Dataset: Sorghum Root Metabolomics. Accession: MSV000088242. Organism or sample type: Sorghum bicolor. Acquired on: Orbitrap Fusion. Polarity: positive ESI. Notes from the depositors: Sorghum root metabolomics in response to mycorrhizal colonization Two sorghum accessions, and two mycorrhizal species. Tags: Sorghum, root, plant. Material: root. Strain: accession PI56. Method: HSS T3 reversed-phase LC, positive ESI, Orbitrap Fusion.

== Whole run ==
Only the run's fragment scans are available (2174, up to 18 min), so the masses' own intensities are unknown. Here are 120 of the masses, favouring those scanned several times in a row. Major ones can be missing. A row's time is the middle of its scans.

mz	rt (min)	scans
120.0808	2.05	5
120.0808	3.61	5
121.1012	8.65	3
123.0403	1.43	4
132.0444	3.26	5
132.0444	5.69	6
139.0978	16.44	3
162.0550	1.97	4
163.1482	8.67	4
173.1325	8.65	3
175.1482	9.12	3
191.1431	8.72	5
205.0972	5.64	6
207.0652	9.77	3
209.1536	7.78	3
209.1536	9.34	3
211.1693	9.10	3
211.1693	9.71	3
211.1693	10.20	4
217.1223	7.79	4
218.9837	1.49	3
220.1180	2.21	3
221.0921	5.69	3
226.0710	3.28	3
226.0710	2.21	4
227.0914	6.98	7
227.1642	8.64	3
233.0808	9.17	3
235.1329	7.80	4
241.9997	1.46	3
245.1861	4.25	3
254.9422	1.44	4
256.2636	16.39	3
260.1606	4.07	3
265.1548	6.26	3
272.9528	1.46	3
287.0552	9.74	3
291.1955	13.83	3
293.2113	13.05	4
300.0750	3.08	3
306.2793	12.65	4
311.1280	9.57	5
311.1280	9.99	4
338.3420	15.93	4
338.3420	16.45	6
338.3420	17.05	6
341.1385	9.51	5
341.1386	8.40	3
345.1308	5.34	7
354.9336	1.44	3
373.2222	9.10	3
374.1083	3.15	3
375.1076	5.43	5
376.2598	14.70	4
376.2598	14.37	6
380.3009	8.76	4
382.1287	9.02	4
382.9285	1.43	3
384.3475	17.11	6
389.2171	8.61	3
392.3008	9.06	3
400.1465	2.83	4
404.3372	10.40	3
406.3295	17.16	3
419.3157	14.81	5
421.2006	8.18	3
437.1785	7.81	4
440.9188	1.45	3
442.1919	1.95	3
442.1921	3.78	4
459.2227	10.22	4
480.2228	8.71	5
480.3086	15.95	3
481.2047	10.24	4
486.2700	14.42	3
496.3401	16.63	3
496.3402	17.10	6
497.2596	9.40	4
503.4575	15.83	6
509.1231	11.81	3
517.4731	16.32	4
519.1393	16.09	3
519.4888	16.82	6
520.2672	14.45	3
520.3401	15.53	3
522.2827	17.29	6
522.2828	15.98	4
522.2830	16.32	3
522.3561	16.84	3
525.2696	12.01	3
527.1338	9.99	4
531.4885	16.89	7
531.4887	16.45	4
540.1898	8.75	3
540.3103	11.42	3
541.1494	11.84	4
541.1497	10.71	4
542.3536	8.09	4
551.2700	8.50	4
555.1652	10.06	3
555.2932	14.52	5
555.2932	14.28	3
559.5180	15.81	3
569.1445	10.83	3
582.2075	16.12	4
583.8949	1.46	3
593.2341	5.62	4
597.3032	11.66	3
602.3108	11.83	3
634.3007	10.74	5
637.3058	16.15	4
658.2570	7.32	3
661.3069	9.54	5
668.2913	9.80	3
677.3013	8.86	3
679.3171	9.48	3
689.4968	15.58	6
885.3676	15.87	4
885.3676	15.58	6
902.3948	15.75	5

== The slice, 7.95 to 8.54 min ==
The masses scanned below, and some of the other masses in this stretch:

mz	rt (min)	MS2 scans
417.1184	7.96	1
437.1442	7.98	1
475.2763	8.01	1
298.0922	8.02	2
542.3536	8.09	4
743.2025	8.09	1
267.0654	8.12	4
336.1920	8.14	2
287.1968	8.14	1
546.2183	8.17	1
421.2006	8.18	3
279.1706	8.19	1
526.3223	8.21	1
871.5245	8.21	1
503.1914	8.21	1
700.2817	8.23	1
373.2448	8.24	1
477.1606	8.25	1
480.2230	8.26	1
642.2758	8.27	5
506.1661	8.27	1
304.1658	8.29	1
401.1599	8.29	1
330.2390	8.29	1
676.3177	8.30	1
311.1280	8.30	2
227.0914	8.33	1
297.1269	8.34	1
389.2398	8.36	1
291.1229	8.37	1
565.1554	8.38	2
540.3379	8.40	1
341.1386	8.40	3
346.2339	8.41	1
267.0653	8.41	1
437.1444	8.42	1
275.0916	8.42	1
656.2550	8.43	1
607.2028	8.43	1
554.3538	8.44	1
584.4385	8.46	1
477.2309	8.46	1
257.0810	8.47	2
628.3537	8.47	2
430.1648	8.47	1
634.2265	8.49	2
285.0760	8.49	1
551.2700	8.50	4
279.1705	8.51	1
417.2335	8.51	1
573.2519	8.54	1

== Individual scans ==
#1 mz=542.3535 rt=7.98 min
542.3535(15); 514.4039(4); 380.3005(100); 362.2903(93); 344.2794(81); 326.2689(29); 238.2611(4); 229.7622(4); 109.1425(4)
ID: Composition C25H52NO11+; not identified further.

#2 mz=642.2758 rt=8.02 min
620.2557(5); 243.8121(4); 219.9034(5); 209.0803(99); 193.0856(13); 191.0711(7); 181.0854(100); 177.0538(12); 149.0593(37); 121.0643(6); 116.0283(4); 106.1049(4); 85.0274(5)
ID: Likely formula C30H40O14 ([M+NH4]+, ion C30H44NO14+). (p = 0.87).
Assigned peaks:
- 209.0803 = C11H13O4+
- 193.0856 = C11H13O3+
- 181.0854 = C10H13O3+
- 177.0538 = C10H9O3+
- 149.0593 = C9H9O2+
- 121.0643 = C8H9O+
- 85.0274 = C4H5O2+

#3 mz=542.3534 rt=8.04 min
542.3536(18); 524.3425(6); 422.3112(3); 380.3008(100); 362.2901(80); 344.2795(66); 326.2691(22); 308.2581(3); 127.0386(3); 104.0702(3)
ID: Composition C25H52NO11+; not identified further.

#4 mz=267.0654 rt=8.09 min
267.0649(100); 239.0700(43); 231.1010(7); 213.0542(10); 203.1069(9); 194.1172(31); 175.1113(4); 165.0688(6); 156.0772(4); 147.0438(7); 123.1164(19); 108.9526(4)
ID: Ion formula probably C16H11O4+.

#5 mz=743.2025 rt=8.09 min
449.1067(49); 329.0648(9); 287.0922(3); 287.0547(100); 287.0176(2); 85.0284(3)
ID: Tentatively Cyanidin-3-O-sambubioside-5-O-glucoside, OCC1OC(Oc2cc(O)cc3[o+]c(-c4ccc(O)c(O)c4)c(OC4OC(CO)C(O)C(O)C4OC4OCC(O)C(O)C4O)cc23)C(O)C(O)C1O or a related isomer (C32H39O20, [M]+). (p = 0.64).
Candidates for C32H39O20 [M]+, with the chance of each:
- Cyanidin-3-O-sambubioside-5-O-glucoside, OCC1OC(Oc2cc(O)cc3[o+]c(-c4ccc(O)c(O)c4)c(OC4OC(CO)C(O)C(O)C4OC4OCC(O)C(O)C4O)cc23)C(O)C(O)C1O, p=0.22
- something else, p=0.78
Assigned peaks:
- 449.1067 = C21H21O11+
- 329.0648 = C17H13O7+
- 287.0547 = C15H11O6+

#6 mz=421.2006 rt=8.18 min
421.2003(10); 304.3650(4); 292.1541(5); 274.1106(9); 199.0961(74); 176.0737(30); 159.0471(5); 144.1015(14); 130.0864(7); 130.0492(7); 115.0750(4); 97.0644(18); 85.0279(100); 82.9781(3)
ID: Likely formula C18H32N2O7S ([M+H]+, ion C18H33N2O7S+). (p = 0.88). Class: Carboxylic acids and derivatives.
Candidates for C18H32N2O7S [M+H]+, with the chance of each:
- CCCC(CC(=O)OC(CC(=O)[O-])C[N+](C)(C)C)SCC(NC(C)=O)C(=O)O (in silico), p=0.18
- something else, p=0.82
Assigned peaks:
- 421.2003 = C18H33N2O7S+ precursor
- 292.1541 = C16H22NO4+
- 274.1106 = C12H20NO4S+ (loss of C6H13NO3)
- 199.0961 = C10H15O4+
- 176.0737 = C7H14NO2S+
- 159.0471 = C7H11O2S+
- 144.1015 = C7H14NO2+
- 130.0864 = C6H12NO2+
- 130.0492 = C5H8NO3+
- 115.0750 = C6H11O2+
- 97.0644 = C6H9O+
- 85.0279 = C4H5O2+

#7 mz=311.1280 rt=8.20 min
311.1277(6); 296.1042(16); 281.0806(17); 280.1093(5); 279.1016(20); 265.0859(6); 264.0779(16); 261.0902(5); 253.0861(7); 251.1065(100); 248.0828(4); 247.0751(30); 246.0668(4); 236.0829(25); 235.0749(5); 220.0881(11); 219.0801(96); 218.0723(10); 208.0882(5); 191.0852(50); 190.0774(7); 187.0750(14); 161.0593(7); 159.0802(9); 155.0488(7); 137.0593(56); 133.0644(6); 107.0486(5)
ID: Composition C19H19O4+; not identified further. (p = 1.00).
Assigned peaks:
- 311.1277 = C19H19O4+ precursor
- 296.1042 = C18H16O4+•
- 281.0806 = C17H13O4+ (loss of C2H6)
- 265.0859 = C17H13O3+ (loss of C2H6O)
- 264.0779 = C17H12O3+•
- 261.0902 = C18H13O2+
- 251.1065 = C17H15O2+ (loss of C2H4O2)
- 247.0751 = C17H11O2+
- 236.0829 = C16H12O2+•
- 235.0749 = C16H11O2+ (loss of C3H8O2)
- 220.0881 = C16H12O+•
- 219.0801 = C16H11O+ (loss of C3H8O3)
- 218.0723 = C16H10O+•
- 191.0852 = C15H11+ (loss of C4H8O4)
- 187.0750 = C12H11O2+ (loss of C7H8O2)
- 161.0593 = C10H9O2+ (loss of C9H10O2)
- 159.0802 = C11H11O+ (loss of C8H8O3)
- 155.0488 = C11H7O+ (loss of C8H12O3)
- 137.0593 = C8H9O2+ (loss of C11H10O2)
- 133.0644 = C9H9O+ (loss of C10H10O3)
- 107.0486 = C7H7O+

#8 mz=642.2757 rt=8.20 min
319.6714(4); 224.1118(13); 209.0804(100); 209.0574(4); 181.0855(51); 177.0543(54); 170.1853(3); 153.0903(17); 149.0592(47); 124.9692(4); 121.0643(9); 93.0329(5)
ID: Likely formula C30H40O14 ([M+NH4]+, ion C30H44NO14+). (p = 0.90).
Assigned peaks:
- 224.1118 = C8H18NO6+
- 209.0804 = C11H13O4+
- 181.0855 = C10H13O3+
- 177.0543 = C10H9O3+
- 153.0903 = C9H13O2+
- 149.0592 = C9H9O2+
- 121.0643 = C8H9O+
- 93.0329 = C6H5O+

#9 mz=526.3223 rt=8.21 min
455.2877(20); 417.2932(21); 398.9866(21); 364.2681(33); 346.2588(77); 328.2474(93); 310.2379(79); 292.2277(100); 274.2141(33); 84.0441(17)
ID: Mass differences fit C6H10O5 to 364.2681. Low-mass fragments fit 84.0441 C4H6NO+. Often a marker: 84.0441 (glutamate or glutamine fragment); isomers are possible. Formula: undetermined. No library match.

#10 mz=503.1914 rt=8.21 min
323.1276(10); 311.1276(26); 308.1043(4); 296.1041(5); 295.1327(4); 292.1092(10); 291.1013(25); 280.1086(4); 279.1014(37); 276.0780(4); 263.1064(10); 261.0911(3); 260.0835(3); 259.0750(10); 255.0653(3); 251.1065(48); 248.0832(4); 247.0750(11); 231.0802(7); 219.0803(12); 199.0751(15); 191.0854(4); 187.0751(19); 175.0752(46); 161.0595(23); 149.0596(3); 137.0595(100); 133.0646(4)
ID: [M+H-H2O]+, C26H32O11, COc1cc(C2Oc3c(OC)cc(C=CCO)cc3C2CO)ccc1OC1OC(CO)C(O)C(O)C1O, Dehydrodiconiferyl alcohol 4-O-beta-D-glucopyranoside [level 2] Regioisomers cannot be ruled out by MS2.
Assigned peaks:
- 311.1276 = C19H19O4+ (loss of C7H12O6)
- 295.1327 = C19H19O3+
- 291.1013 = C19H15O3+
- 279.1014 = C18H15O3+
- 263.1064 = C18H15O2+
- 259.0750 = C18H11O2+
- 251.1065 = C17H15O2+
- 247.0750 = C17H11O2+
- 231.0802 = C17H11O+
- 219.0803 = C16H11O+
- 199.0751 = C13H11O2+
- 191.0854 = C15H11+
- 187.0751 = C12H11O2+
- 175.0752 = C11H11O2+
- 161.0595 = C10H9O2+
- 137.0595 = C8H9O2+
- 133.0646 = C9H9O+

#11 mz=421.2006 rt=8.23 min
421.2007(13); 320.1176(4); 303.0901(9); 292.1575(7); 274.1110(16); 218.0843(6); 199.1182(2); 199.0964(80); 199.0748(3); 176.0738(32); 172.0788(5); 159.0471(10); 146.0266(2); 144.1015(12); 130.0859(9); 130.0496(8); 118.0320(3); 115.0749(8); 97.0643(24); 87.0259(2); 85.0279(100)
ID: Likely formula C18H32N2O7S ([M+H]+, ion C18H33N2O7S+). (p = 0.88). Class: Carboxylic acids and derivatives.
Candidates for C18H32N2O7S [M+H]+, with the chance of each:
- CCCC(CC(=O)OC(CC(=O)[O-])C[N+](C)(C)C)SCC(NC(C)=O)C(=O)O (in silico), p=0.18
- something else, p=0.82
Assigned peaks:
- 421.2007 = C18H33N2O7S+ precursor
- 292.1575 = C13H26NO4S+ (loss of C5H7NO3)
- 218.0843 = C9H16NO3S+
- 199.0964 = C10H15O4+
- 176.0738 = C7H14NO2S+
- 172.0788 = C8H14NOS+
- 159.0471 = C7H11O2S+
- 144.1015 = C7H14NO2+
- 130.0859 = C6H12NO2+
- 130.0496 = C5H8NO3+
- 115.0749 = C6H11O2+
- 97.0643 = C6H9O+
- 85.0279 = C4H5O2+

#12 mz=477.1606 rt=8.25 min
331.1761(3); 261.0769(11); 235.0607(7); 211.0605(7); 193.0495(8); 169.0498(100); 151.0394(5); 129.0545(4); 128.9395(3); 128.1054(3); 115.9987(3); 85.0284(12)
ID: Low-mass fragments fit 169.0498 C9H5N4+, 85.0284 C4H5O2+. Formula: undetermined. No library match.

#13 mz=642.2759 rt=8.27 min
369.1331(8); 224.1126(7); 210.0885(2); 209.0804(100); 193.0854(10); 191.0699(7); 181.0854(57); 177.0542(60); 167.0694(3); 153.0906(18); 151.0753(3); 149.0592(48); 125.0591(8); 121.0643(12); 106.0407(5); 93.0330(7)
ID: Likely formula C30H40O14 ([M+NH4]+, ion C30H44NO14+). (p = 0.89).
Assigned peaks:
- 224.1126 = C8H18NO6+
- 209.0804 = C11H13O4+
- 193.0854 = C11H13O3+
- 191.0699 = C11H11O3+
- 181.0854 = C10H13O3+
- 177.0542 = C10H9O3+
- 153.0906 = C9H13O2+
- 149.0592 = C9H9O2+
- 125.0591 = C7H9O2+
- 121.0643 = C8H9O+
- 93.0330 = C6H5O+

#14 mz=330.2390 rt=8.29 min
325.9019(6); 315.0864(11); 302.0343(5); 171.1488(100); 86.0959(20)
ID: Likely formula C16H31N3O4 ([M+H]+, ion C16H32N3O4+). (p = 0.70).
Candidates for C16H31N3O4 [M+H]+, with the chance of each:
- Val-Val-Ile, CCC(C)C(NC(=O)C(NC(=O)C(N)C(C)C)C(C)C)C(=O)O, p=0.24
- something else, p=0.76
Assigned peaks:
- 171.1488 = C9H19N2O+ (loss of C7H13NO3)
- 86.0959 = C5H12N+

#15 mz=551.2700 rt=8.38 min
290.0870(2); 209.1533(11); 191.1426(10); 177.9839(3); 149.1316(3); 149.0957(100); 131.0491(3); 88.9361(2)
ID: Composition C25H43O13+; not identified further. A better scan would help confirm this. (p = 0.98).
Assigned peaks:
- 209.1533 = C13H21O2+
- 191.1426 = C13H19O+
- 149.0957 = C10H13O+

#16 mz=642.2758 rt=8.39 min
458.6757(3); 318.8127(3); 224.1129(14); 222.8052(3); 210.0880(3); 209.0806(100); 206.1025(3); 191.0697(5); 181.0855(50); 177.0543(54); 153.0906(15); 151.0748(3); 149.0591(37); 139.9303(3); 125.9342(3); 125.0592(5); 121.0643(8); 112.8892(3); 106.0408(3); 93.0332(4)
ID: Likely formula C30H40O14 ([M+NH4]+, ion C30H44NO14+). (p = 0.90).
Assigned peaks:
- 224.1129 = C8H18NO6+
- 209.0806 = C11H13O4+
- 191.0697 = C11H11O3+
- 181.0855 = C10H13O3+
- 177.0543 = C10H9O3+
- 153.0906 = C9H13O2+
- 149.0591 = C9H9O2+
- 125.0592 = C7H9O2+
- 121.0643 = C8H9O+
- 93.0332 = C6H5O+

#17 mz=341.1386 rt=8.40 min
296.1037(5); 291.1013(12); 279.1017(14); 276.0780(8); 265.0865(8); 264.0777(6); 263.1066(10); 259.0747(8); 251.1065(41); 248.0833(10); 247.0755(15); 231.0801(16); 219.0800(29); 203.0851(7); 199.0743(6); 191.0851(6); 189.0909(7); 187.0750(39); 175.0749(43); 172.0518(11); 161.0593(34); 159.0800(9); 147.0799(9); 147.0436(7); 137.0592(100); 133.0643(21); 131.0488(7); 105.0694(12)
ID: Composition C20H21O5+; not identified further. (p = 1.00).
Candidates for C20H22O6 [M+H-H2O]+, with the chance of each:
- Dehydrodiconiferyl alcohol, COc1cc(C2Oc3c(OC)cc(C=CCO)cc3C2CO)ccc1O, p=0.10
- COc1cc(C2Oc3cc(C=CCO)cc(OC)c3C2CO)ccc1O, p=0.03
- something else, p=0.87
Assigned peaks:
- 291.1013 = C19H15O3+
- 263.1066 = C18H15O2+ (loss of C2H6O3)
- 259.0747 = C18H11O2+
- 251.1065 = C17H15O2+ (loss of C3H6O3)
- 231.0801 = C17H11O+
- 219.0800 = C16H11O+ (loss of C4H10O4)
- 203.0851 = C16H11+ (loss of C4H10O5)
- 199.0743 = C13H11O2+ (loss of C7H10O3)
- 191.0851 = C15H11+ (loss of C5H10O5)
- 189.0909 = C12H13O2+ (loss of C8H8O3)
- 187.0750 = C12H11O2+ (loss of C8H10O3)
- 175.0749 = C11H11O2+ (loss of C9H10O3)
- 172.0518 = C11H8O2+•
- 161.0593 = C10H9O2+ (loss of C10H12O3)
- 159.0800 = C11H11O+ (loss of C9H10O4)
- 147.0799 = C10H11O+ (loss of C10H10O4)
- 147.0436 = C9H7O2+ (loss of C11H14O3)
- 137.0592 = C8H9O2+
- 133.0643 = C9H9O+
- 131.0488 = C9H7O+
- 105.0694 = C8H9+

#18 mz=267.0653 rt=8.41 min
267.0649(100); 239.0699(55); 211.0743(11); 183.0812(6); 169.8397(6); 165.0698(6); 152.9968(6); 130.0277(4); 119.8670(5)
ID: Likely formula C16H10O4 ([M+H]+, ion C16H11O4+). (p = 0.75).
Assigned peaks:
- 267.0649 = C16H11O4+ precursor
- 239.0699 = C15H11O3+ (loss of CO)
- 211.0743 = C14H11O2+ (loss of C2O2)
- 165.0698 = C13H9+ (loss of C3H2O4)

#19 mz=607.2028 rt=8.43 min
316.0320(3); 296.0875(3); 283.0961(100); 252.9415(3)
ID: Ion formula probably C29H35O14+. (p = 0.86).
Assigned peaks:
- 283.0961 = C17H15O4+

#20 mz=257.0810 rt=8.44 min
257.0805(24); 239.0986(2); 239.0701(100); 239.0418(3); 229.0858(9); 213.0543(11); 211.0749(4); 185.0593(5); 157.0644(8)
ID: Composition C15H13O4+; not identified further. (p = 1.00).
Assigned peaks:
- 257.0805 = C15H13O4+ precursor
- 239.0701 = C15H11O3+ (loss of H2O)
- 229.0858 = C14H13O3+ (loss of CO)
- 213.0543 = C13H9O3+ (loss of C2H4O)
- 211.0749 = C14H11O2+ (loss of CH2O2)
- 185.0593 = C12H9O2+ (loss of C3H4O2)
- 157.0644 = C11H9O+ (loss of C4H4O3)

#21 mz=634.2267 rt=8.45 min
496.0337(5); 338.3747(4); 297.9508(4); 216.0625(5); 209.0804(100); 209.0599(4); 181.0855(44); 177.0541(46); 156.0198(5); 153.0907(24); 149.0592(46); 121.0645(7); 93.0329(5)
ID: Low-mass fragments fit 153.0907 C9H13O2+, 121.0645 C8H9O+, 93.0329 C6H5O+. Formula: undetermined. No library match.

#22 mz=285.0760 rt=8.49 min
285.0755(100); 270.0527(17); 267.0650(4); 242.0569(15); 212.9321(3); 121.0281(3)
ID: Likely formula C16H12O5 ([M+H]+, ion C16H13O5+). (p = 0.88).
Candidates for C16H12O5 [M+H]+, with the chance of each:
- Genkwanin, COc1cc(O)c2c(=O)cc(-c3ccc(O)cc3)oc2c1, p=0.11
- something else, p=0.89
Assigned peaks:
- 285.0755 = C16H13O5+ precursor
- 267.0650 = C16H11O4+ (loss of H2O)
- 242.0569 = C14H10O4+•
- 121.0281 = C7H5O2+ (loss of C9H8O3)

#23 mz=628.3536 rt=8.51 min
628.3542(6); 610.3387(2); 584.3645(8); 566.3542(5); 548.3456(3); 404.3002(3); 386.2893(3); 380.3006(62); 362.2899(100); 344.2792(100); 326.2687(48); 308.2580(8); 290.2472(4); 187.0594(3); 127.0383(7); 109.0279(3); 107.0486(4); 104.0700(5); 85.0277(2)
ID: Ion formula probably C28H54NO14+.

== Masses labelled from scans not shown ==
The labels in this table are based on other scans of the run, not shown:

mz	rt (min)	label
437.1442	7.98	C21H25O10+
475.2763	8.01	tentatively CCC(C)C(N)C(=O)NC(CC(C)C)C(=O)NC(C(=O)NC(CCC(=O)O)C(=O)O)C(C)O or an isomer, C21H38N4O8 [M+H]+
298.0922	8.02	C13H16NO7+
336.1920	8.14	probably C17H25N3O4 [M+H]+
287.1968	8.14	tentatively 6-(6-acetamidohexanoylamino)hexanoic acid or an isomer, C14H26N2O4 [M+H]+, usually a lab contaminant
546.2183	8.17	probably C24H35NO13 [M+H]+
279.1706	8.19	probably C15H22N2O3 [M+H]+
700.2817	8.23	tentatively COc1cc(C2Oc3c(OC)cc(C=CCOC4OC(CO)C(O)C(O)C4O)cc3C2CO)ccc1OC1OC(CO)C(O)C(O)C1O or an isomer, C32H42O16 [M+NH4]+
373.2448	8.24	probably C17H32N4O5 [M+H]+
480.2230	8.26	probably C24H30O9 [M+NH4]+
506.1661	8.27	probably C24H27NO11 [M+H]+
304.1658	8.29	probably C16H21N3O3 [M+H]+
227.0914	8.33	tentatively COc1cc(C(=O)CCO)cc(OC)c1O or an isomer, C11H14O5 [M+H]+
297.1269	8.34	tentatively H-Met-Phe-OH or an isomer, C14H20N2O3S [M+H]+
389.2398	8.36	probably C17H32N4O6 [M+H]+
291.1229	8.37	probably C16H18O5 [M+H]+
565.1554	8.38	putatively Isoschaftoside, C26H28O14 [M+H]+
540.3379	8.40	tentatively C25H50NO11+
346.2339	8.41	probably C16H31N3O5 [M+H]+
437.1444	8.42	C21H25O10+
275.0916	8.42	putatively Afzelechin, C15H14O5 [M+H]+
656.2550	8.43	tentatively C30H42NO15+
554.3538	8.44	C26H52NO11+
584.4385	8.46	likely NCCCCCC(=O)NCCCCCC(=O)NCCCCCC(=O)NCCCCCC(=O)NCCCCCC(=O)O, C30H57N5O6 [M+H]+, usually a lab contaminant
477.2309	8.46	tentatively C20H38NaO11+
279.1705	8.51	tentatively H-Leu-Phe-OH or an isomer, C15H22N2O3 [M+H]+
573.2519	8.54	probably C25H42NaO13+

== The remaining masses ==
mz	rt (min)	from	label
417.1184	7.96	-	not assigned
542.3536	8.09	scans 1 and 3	probably C25H52NO11+
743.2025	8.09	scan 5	tentatively Cyanidin-3-O-sambubioside-5-O-glucoside or an isomer, C32H39O20 [M]+
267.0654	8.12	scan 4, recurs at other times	tentatively C16H11O4+ (perhaps background, or a peak's tail)
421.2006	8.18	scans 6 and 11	probably C18H32N2O7S [M+H]+
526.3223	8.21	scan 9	not assigned
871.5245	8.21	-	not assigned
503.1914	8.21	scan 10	putatively Dehydrodiconiferyl alcohol 4-O-beta-D-glucopyranoside or an isomer, C26H32O11 [M+H-H2O]+
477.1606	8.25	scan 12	not assigned
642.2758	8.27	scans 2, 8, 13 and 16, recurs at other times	probably C30H40O14 [M+NH4]+ (perhaps background, or a peak's tail)
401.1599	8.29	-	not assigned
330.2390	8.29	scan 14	probably C16H31N3O4 [M+H]+
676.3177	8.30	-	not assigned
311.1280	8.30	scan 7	C19H19O4+
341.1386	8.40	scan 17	C20H21O5+
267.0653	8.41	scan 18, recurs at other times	probably C16H10O4 [M+H]+ (perhaps background, or a peak's tail)
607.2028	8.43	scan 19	tentatively C29H35O14+
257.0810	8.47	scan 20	C15H13O4+
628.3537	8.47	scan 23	tentatively C28H54NO14+
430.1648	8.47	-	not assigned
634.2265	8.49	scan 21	not assigned
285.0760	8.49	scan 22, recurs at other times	probably C16H12O5 [M+H]+ (perhaps background, or a peak's tail)
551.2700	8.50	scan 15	probably C25H43O13+
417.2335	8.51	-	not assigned